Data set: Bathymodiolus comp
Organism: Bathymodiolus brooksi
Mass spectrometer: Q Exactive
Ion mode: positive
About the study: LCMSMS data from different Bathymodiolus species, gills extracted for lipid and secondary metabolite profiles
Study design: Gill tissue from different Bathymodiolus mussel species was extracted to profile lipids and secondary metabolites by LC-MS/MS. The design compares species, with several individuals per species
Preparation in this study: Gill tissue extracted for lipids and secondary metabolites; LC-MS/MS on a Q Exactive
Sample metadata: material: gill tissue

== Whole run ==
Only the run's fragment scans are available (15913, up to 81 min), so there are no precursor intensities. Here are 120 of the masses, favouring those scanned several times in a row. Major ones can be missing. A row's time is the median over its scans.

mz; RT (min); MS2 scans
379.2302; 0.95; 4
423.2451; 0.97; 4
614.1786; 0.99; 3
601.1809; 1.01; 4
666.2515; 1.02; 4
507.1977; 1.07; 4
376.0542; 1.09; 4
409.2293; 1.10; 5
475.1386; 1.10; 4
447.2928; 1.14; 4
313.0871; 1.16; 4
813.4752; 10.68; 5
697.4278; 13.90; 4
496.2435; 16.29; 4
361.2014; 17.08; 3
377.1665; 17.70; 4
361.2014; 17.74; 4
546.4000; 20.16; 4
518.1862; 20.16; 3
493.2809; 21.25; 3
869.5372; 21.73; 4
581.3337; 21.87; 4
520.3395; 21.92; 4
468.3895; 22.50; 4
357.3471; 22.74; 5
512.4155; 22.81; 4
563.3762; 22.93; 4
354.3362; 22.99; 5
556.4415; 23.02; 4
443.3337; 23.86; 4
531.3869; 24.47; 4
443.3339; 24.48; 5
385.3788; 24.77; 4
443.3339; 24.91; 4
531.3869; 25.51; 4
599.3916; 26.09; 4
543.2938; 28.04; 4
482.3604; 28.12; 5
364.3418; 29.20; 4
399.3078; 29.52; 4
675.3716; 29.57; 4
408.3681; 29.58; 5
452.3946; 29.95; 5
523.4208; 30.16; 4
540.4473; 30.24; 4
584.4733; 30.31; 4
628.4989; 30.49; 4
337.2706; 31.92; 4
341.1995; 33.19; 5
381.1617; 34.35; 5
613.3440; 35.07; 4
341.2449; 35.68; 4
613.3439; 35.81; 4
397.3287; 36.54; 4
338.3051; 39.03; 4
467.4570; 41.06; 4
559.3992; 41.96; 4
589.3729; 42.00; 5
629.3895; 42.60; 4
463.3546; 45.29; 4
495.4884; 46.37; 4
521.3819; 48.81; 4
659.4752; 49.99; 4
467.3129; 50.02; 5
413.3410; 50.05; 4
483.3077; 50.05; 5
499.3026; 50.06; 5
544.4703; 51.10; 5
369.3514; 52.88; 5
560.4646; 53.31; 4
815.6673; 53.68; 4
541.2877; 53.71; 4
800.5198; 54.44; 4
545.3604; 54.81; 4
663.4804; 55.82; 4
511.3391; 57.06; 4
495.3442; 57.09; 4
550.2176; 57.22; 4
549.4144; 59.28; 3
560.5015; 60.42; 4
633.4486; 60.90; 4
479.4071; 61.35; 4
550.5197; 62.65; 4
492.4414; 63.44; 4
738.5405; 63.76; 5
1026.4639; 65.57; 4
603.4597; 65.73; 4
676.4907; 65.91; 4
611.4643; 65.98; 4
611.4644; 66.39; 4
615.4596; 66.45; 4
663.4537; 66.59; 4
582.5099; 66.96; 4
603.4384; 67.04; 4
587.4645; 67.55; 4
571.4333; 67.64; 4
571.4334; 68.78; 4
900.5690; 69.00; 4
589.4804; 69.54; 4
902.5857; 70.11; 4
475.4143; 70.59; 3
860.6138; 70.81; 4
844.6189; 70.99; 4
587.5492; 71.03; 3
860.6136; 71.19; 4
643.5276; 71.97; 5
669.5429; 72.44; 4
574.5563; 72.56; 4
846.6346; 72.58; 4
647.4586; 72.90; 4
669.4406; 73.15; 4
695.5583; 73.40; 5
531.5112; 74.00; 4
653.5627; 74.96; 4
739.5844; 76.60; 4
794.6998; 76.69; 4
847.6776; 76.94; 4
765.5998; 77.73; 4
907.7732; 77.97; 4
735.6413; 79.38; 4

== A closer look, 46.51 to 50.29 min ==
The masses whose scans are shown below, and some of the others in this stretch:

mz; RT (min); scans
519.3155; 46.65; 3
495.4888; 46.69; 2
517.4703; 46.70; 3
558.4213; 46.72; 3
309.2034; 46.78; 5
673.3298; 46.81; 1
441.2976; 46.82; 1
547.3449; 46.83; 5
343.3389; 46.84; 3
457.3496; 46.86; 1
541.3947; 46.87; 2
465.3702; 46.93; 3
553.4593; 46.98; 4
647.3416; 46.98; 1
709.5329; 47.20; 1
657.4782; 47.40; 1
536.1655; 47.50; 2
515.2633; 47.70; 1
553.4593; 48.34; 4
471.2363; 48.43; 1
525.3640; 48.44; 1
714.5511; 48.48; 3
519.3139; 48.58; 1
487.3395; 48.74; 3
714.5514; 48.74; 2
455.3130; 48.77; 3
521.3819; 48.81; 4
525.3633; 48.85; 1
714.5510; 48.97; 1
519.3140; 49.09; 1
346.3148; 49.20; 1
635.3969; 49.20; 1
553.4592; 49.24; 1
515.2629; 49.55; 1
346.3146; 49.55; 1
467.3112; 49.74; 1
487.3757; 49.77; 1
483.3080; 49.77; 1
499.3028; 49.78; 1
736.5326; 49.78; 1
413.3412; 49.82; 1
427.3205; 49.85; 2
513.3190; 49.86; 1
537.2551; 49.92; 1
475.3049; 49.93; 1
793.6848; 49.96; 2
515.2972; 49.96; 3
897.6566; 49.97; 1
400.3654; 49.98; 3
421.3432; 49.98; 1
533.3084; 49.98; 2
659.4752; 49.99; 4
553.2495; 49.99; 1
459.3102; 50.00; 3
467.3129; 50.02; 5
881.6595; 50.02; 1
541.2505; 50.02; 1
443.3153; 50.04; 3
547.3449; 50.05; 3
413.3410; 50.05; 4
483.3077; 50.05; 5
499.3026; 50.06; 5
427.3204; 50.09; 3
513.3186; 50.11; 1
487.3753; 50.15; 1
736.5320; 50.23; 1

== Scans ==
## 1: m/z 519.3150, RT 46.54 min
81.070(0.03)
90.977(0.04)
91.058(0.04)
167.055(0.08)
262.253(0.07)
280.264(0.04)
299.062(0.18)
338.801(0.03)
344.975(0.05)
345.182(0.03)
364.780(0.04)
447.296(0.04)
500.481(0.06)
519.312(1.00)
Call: Reads as siloxane background ion.

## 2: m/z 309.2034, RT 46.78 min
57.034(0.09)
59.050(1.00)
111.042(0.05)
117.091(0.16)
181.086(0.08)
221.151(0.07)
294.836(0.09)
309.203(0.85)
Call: [M+Na]+ of C16H30O4; a weak lead is 2,2,4-Trimethyl-1,3-pentadienol diisobutyrate, CC(C)C(=O)OCC(C)(C)C(OC(=O)C(C)C)C(C)C or something close to it.
Possible structures for C16H30O4 [M+Na]+ (probability):
  2,2,4-Trimethyl-1,3-pentadienol diisobutyrate, CC(C)C(=O)OCC(C)(C)C(OC(=O)C(C)C)C(C)C: 30%
  other: 70%
Peak assignments:
  309.203 = C16H30NaO4+ (precursor)
  221.151 = C12H22NaO2+ (C4H8O2 lost)
  117.091 = C6H13O2+
  111.042 = C4H8NaO2+
  59.050 = C3H7O+
  57.034 = C3H5O+

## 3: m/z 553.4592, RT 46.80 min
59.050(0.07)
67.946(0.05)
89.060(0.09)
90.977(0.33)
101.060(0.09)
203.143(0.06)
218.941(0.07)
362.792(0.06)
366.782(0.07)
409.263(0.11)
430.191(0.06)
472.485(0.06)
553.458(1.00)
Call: By mass alone: 101.060 C5H9O2+, 89.060 C4H9O2+.

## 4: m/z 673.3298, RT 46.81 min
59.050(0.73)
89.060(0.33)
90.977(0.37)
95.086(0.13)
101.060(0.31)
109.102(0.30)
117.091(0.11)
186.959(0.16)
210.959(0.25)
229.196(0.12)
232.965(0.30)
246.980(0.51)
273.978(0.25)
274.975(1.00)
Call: By mass alone: 117.091 C6H13O2+, 109.102 C8H13+, 101.060 C5H9O2+, 95.086 C7H11+, 89.060 C4H9O2+.

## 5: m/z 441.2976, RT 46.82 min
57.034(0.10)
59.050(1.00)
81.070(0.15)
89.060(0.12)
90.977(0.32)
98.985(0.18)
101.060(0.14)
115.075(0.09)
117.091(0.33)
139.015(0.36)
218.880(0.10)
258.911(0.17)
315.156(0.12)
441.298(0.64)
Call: [M+Na]+ of C26H42O4; a weak lead is Diisononyl phthalate, CC(C)CCCCCCOC(=O)c1ccccc1C(=O)OCCCCCCC(C)C or something close to it.
Peak assignments:
  441.298 = C26H42NaO4+ (precursor)
  117.091 = C6H13O2+
  115.075 = C6H11O2+
  101.060 = C5H9O2+
  81.070 = C6H9+
  59.050 = C3H7O+
  57.034 = C3H5O+

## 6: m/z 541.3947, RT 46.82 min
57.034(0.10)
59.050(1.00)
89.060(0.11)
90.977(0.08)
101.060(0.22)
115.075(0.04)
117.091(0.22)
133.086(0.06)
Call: [M+H]+ of C27H56O10; best candidate, uncertain: PPG (9), CC(O)COC(C)COC(C)COC(C)COC(C)COC(C)COC(C)COC(C)COC(C)CO. Class: Organooxygen compounds.
Possible structures for C27H56O10 [M+H]+ (probability):
  PPG (9), CC(O)COC(C)COC(C)COC(C)COC(C)COC(C)COC(C)COC(C)COC(C)CO: 63%
  other: 37%
Peak assignments:
  133.086 = C6H13O3+
  117.091 = C6H13O2+
  115.075 = C6H11O2+
  101.060 = C5H9O2+
  89.060 = C4H9O2+
  59.050 = C3H7O+
  57.034 = C3H5O+

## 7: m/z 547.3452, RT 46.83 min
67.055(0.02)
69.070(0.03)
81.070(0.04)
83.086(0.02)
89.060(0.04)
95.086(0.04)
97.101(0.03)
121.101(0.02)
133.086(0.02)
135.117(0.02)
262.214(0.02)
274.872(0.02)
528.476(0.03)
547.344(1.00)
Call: Ion C26H52NaO10+, likely [M+Na]+ of C26H52O10; structure open. Another ion of the same compound would help confirm this.
Peak assignments:
  547.344 = C26H52NaO10+ (precursor)
  135.117 = C10H15+
  133.086 = C6H13O3+
  121.101 = C9H13+
  97.101 = C7H13+
  95.086 = C7H11+
  89.060 = C4H9O2+
  83.086 = C6H11+
  81.070 = C6H9+
  69.070 = C5H9+
  67.055 = C5H7+

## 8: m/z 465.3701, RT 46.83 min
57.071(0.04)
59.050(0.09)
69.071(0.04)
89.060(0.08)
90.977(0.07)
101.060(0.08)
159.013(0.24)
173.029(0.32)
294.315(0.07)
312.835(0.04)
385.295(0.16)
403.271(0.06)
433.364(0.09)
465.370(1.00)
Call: By mass alone: 101.060 C5H9O2+, 89.060 C4H9O2+, 69.071 C5H9+, 59.050 C3H7O+.

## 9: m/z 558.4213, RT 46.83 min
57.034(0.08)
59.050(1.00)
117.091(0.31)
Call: [M+NH4]+ of C27H56O10; best candidate, uncertain: PPG (9), CC(O)COC(C)COC(C)COC(C)COC(C)COC(C)COC(C)COC(C)COC(C)CO. Class: Organooxygen compounds.
Possible structures for C27H56O10 [M+NH4]+ (probability):
  PPG (9), CC(O)COC(C)COC(C)COC(C)COC(C)COC(C)COC(C)COC(C)COC(C)CO: 58%
  other: 42%
Peak assignments:
  117.091 = C6H13O2+
  59.050 = C3H7O+
  57.034 = C3H5O+

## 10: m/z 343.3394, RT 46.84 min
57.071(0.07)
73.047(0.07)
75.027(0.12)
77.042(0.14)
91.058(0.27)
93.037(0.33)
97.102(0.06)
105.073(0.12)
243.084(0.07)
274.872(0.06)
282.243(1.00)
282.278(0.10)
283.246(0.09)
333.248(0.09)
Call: By mass alone: 97.102 C7H13+.

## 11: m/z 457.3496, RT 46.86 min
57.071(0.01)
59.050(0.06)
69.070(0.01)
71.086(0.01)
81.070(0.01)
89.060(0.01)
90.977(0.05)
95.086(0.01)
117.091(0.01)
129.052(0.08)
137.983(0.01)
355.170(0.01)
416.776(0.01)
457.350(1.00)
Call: By mass alone: 117.091 C6H13O2+, 89.060 C4H9O2+, 81.070 C6H9+, 71.086 C5H11+, 69.070 C5H9+.

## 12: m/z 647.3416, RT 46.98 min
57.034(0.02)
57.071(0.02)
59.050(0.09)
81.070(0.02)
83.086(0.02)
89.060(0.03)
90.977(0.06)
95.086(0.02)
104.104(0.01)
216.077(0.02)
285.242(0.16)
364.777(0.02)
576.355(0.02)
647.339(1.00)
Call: By mass alone: 95.086 C7H11+, 89.060 C4H9O2+, 83.086 C6H11+, 81.070 C6H9+, 59.050 C3H7O+.

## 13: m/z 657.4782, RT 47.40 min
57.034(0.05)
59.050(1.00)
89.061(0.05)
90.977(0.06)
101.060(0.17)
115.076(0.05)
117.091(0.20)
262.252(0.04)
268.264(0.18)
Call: [M+H]+ of C33H68O12, probably PPG (11), CC(O)COC(C)COC(C)COC(C)COC(C)COC(C)COC(C)COC(C)COC(C)COC(C)COC(C)CO. Class: Organooxygen compounds.
Possible structures for C33H68O12 [M+H]+ (probability):
  PPG (11), CC(O)COC(C)COC(C)COC(C)COC(C)COC(C)COC(C)COC(C)COC(C)COC(C)COC(C)CO: 90%
  other: 10%
Peak assignments:
  117.091 = C6H13O2+
  115.076 = C6H11O2+
  101.060 = C5H9O2+
  89.061 = C4H9O2+ (*COC(C)CO)
  59.050 = C3H7O+
  57.034 = C3H5O+

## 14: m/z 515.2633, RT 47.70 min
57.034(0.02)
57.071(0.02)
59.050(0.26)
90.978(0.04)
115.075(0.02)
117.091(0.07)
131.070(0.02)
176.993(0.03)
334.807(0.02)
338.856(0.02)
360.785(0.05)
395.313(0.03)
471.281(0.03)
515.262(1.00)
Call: By mass alone: 131.070 C6H11O3+, 117.091 C6H13O2+, 115.075 C6H11O2+.

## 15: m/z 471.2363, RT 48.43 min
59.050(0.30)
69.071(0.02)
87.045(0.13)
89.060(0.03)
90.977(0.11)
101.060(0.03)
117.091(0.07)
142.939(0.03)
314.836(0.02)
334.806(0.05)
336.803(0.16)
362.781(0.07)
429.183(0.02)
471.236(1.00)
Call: By mass alone: 117.091 C6H13O2+, 101.060 C5H9O2+, 89.060 C4H9O2+, 87.045 C4H7O2+, 69.071 C5H9+.

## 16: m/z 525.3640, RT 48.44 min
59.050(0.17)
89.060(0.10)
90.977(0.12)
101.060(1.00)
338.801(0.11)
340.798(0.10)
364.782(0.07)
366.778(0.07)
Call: Best ion formula, uncertain: C26H53O10+.
Possible structures for C26H52O10 [M+H]+ (probability):
  CC(=O)OC(C)COC(C)COC(C)COC(C)COC(C)COC(C)COC(C)COC(C)CO (in silico): 6%
  CC(=O)OCCCOCCCOCCCOCCCOCCCOCCCOCCCOCCCO: 3%
  CC(=O)OCC(C)OCC(C)OCC(C)OCC(C)OCC(C)OCC(C)OCC(C)OCC(C)O (in silico): 3%
  other: 88%
Peak assignments:
  101.060 = C5H9O2+
  89.060 = C4H9O2+
  59.050 = C3H7O+

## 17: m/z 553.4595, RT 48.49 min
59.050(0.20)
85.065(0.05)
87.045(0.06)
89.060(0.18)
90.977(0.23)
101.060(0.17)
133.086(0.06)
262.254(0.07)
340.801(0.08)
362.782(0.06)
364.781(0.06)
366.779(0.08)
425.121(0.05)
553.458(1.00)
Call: By mass alone: 133.086 C6H13O3+, 101.060 C5H9O2+, 89.060 C4H9O2+, 87.045 C4H7O2+, 85.065 C5H9O+.

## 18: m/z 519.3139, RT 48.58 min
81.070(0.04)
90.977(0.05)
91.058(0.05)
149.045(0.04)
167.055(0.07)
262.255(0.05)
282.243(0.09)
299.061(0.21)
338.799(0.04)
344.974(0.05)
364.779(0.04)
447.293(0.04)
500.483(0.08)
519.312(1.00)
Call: Reads as siloxane background ion. This scan alone may not settle the call.

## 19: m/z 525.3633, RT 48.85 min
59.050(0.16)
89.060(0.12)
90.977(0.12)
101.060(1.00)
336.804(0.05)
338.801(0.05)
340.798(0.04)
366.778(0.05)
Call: Ion C26H53O10+, likely [M+H]+ of C26H52O10; structure open.
Possible structures for C26H52O10 [M+H]+ (probability):
  CC(=O)OCC(C)OCC(C)OCC(C)OCC(C)OCC(C)OCC(C)OCC(C)OCC(C)O (in silico): 7%
  CC(=O)OC(C)COC(C)COC(C)COC(C)COC(C)COC(C)COC(C)COC(C)CO (in silico): 5%
  CC(=O)OCCCOCCCOCCCOCCCOCCCOCCCOCCCOCCCO: 4%
  other: 84%
Peak assignments:
  101.060 = C5H9O2+
  89.060 = C4H9O2+
  59.050 = C3H7O+

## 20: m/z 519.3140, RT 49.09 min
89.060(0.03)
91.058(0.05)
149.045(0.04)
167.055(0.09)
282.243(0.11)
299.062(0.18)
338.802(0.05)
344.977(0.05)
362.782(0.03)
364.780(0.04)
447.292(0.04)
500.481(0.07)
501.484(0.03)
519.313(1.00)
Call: Reads as siloxane background ion. This scan alone may not settle the call.

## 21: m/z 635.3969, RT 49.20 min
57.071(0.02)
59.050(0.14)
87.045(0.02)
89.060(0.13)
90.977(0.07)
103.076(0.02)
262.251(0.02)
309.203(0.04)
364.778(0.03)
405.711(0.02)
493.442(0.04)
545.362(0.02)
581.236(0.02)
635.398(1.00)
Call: By mass alone: 103.076 C5H11O2+, 89.060 C4H9O2+, 87.045 C4H7O2+.

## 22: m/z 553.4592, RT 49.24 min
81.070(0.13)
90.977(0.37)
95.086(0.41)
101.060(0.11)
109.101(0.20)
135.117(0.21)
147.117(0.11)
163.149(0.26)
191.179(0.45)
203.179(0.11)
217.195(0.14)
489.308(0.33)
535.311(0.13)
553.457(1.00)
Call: By mass alone: 163.149 C12H19+, 147.117 C11H15+, 135.117 C10H15+, 101.060 C5H9O2+, 95.086 C7H11+, 81.070 C6H9+.

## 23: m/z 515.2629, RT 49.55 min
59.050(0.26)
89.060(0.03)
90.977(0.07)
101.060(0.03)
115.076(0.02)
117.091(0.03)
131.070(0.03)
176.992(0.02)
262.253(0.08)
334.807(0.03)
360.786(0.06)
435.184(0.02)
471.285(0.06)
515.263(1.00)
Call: By mass alone: 131.070 C6H11O3+, 117.091 C6H13O2+, 115.076 C6H11O2+, 101.060 C5H9O2+, 89.060 C4H9O2+.

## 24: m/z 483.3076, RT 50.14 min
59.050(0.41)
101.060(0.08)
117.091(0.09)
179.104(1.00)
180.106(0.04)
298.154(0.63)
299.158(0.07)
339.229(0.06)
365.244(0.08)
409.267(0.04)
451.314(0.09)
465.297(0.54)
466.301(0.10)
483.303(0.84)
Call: By mass alone: 117.091 C6H13O2+, 101.060 C5H9O2+.

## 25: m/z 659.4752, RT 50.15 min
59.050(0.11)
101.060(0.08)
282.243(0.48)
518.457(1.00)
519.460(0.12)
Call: Likely the lipid PE-Cer 33:3;O3 (C35H67N2O7P, [M+H]+).
Peak assignments:
  518.457 = C33H60NO3+
  282.243 = C17H32NO2+
  101.060 = C5H9O2+
  59.050 = C3H7O+

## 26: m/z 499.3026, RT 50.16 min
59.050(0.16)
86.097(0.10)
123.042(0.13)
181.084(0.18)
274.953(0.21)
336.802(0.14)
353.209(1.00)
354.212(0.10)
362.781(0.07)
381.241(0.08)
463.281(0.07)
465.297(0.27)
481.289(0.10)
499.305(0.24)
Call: By mass alone: 86.097 C5H12N+.

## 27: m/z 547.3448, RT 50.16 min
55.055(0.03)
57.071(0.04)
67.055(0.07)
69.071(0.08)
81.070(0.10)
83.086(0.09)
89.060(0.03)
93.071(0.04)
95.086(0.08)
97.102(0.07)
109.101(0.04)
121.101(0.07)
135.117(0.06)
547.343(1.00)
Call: By mass alone: 121.101 C9H13+, 109.101 C8H13+, 97.102 C7H13+, 95.086 C7H11+, 93.071 C7H9+, 89.060 C4H9O2+, 83.086 C6H11+, 81.070 C6H9+, 67.055 C5H7+, 55.055 C4H7+.

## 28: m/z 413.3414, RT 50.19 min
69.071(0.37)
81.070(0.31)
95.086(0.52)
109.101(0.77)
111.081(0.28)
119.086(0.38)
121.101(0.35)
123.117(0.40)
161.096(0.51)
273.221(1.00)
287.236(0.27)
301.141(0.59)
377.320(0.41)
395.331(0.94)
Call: Ion C28H45O2+, likely [M+H]+ of C28H44O2; structure open.
Possible structures for C28H44O2 [M+H]+ (probability):
  1alpha-hydroxyvitamin D2, C=C1C(=CC=C2CCCC3(C)C2CCC3C(C)C=CC(C)C(C)C)CC(O)CC1O: 9%
  25-hydroxyvitamin D2, C=C1CCC(O)CC1=CC=C1CCCC2(C)C1CCC2C(C)C=CC(C)C(C)(C)O: 8%
  CC1C(O)CCC2(C)C1CCC1(C)C3CCC4(C)CCC(C)(C)CC4C3=CC(=O)C12: 5%
  C=C1CC(=C)C(O)CC1=CC=C1CCCC2(C)C1CCC2C(C)CCCC(C)(C)O: 4%
  other: 74%
Peak assignments:
  161.096 = C11H13O+
  123.117 = C9H15+
  121.101 = C9H13+
  119.086 = C9H11+
  111.081 = C7H11O+
  109.101 = C8H13+
  95.086 = C7H11+
  81.070 = C6H9+
  69.071 = C5H9+

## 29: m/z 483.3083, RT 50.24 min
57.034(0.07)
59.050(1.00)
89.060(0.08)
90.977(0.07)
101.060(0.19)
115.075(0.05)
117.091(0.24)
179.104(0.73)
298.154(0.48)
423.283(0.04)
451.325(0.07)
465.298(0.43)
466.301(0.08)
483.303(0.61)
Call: By mass alone: 117.091 C6H13O2+, 101.060 C5H9O2+, 89.060 C4H9O2+.

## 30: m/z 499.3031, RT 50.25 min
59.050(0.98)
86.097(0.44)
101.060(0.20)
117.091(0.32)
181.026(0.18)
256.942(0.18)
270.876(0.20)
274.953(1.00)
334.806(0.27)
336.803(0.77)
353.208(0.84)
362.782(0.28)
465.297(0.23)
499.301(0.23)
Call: By mass alone: 117.091 C6H13O2+, 101.060 C5H9O2+, 86.097 C5H12N+.

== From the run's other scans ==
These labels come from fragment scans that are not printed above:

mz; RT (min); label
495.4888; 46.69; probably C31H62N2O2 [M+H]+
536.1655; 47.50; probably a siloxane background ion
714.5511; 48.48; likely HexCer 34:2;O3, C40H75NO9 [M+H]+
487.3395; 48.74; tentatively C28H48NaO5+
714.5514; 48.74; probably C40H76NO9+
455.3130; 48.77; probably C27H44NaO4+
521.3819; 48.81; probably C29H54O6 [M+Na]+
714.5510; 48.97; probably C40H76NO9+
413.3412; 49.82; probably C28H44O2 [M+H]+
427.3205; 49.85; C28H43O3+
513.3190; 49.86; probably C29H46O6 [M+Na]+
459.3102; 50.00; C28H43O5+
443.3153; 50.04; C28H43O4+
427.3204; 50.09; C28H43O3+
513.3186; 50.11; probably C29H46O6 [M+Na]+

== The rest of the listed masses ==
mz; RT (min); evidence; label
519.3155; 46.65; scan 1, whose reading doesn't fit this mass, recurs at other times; unknown (perhaps background, or a peak's tail)
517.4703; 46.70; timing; probably [M+Na]+ of the molecule that gives 495.4888 (C31H62N2O2)
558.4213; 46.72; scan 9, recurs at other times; tentatively PPG (9), C27H56O10 [M+NH4]+, usually a lab contaminant (perhaps background, or a peak's tail)
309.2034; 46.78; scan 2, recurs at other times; tentatively 2,2,4-Trimethyl-1,3-pentadienol diisobutyrate or an isomer, C16H30O4 [M+Na]+, usually a lab contaminant (perhaps background, or a peak's tail)
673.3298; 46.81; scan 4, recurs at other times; unknown (perhaps background, or a peak's tail)
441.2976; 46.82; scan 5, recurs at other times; tentatively Diisononyl phthalate or an isomer, C26H42O4 [M+Na]+, usually a lab contaminant (perhaps background, or a peak's tail)
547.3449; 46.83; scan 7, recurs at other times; probably C26H52O10 [M+Na]+ (perhaps background, or a peak's tail)
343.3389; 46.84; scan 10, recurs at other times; unknown (perhaps background, or a peak's tail)
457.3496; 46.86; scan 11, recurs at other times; unknown (perhaps background, or a peak's tail)
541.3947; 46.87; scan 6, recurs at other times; tentatively PPG (9), C27H56O10 [M+H]+, usually a lab contaminant (perhaps background, or a peak's tail)
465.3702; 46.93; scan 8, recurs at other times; unknown (perhaps background, or a peak's tail)
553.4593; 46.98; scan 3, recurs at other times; unknown (perhaps background, or a peak's tail)
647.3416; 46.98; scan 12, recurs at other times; unknown (perhaps background, or a peak's tail)
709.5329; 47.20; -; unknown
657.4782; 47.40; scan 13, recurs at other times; likely PPG (11), C33H68O12 [M+H]+, usually a lab contaminant (perhaps background, or a peak's tail)
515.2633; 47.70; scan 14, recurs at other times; unknown (perhaps background, or a peak's tail)
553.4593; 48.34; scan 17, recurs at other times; unknown (perhaps background, or a peak's tail)
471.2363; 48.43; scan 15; unknown
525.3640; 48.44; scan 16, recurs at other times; tentatively C26H53O10+ (perhaps background, or a peak's tail)
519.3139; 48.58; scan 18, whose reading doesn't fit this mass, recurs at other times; unknown (perhaps background, or a peak's tail)
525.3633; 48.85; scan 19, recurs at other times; probably C26H52O10 [M+H]+ (perhaps background, or a peak's tail)
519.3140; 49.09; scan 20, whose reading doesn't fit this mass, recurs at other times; unknown (perhaps background, or a peak's tail)
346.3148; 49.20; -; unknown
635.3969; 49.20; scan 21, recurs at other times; unknown (perhaps background, or a peak's tail)
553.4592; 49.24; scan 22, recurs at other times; unknown (perhaps background, or a peak's tail)
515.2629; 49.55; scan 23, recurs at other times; unknown (perhaps background, or a peak's tail)
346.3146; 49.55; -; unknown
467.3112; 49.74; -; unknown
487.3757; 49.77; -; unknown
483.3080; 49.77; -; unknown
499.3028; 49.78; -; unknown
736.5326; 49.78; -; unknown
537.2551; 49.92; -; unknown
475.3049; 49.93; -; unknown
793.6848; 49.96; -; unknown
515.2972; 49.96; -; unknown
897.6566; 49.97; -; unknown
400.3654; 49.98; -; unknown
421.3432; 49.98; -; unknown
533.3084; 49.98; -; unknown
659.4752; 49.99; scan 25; likely PE-Cer 33:3;O3, C35H67N2O7P [M+H]+
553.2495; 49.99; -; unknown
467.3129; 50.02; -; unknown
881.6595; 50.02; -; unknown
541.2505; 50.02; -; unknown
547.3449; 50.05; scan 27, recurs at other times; unknown (perhaps background, or a peak's tail)
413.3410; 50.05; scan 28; probably C28H44O2 [M+H]+
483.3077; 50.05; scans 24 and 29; unknown
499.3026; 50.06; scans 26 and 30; unknown
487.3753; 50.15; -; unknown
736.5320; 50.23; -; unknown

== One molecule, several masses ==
- At 46.69 min, 2 masses probably come from one molecule, C31H62N2O2: 495.4888 [M+H]+ and 517.4703 [M+Na]+.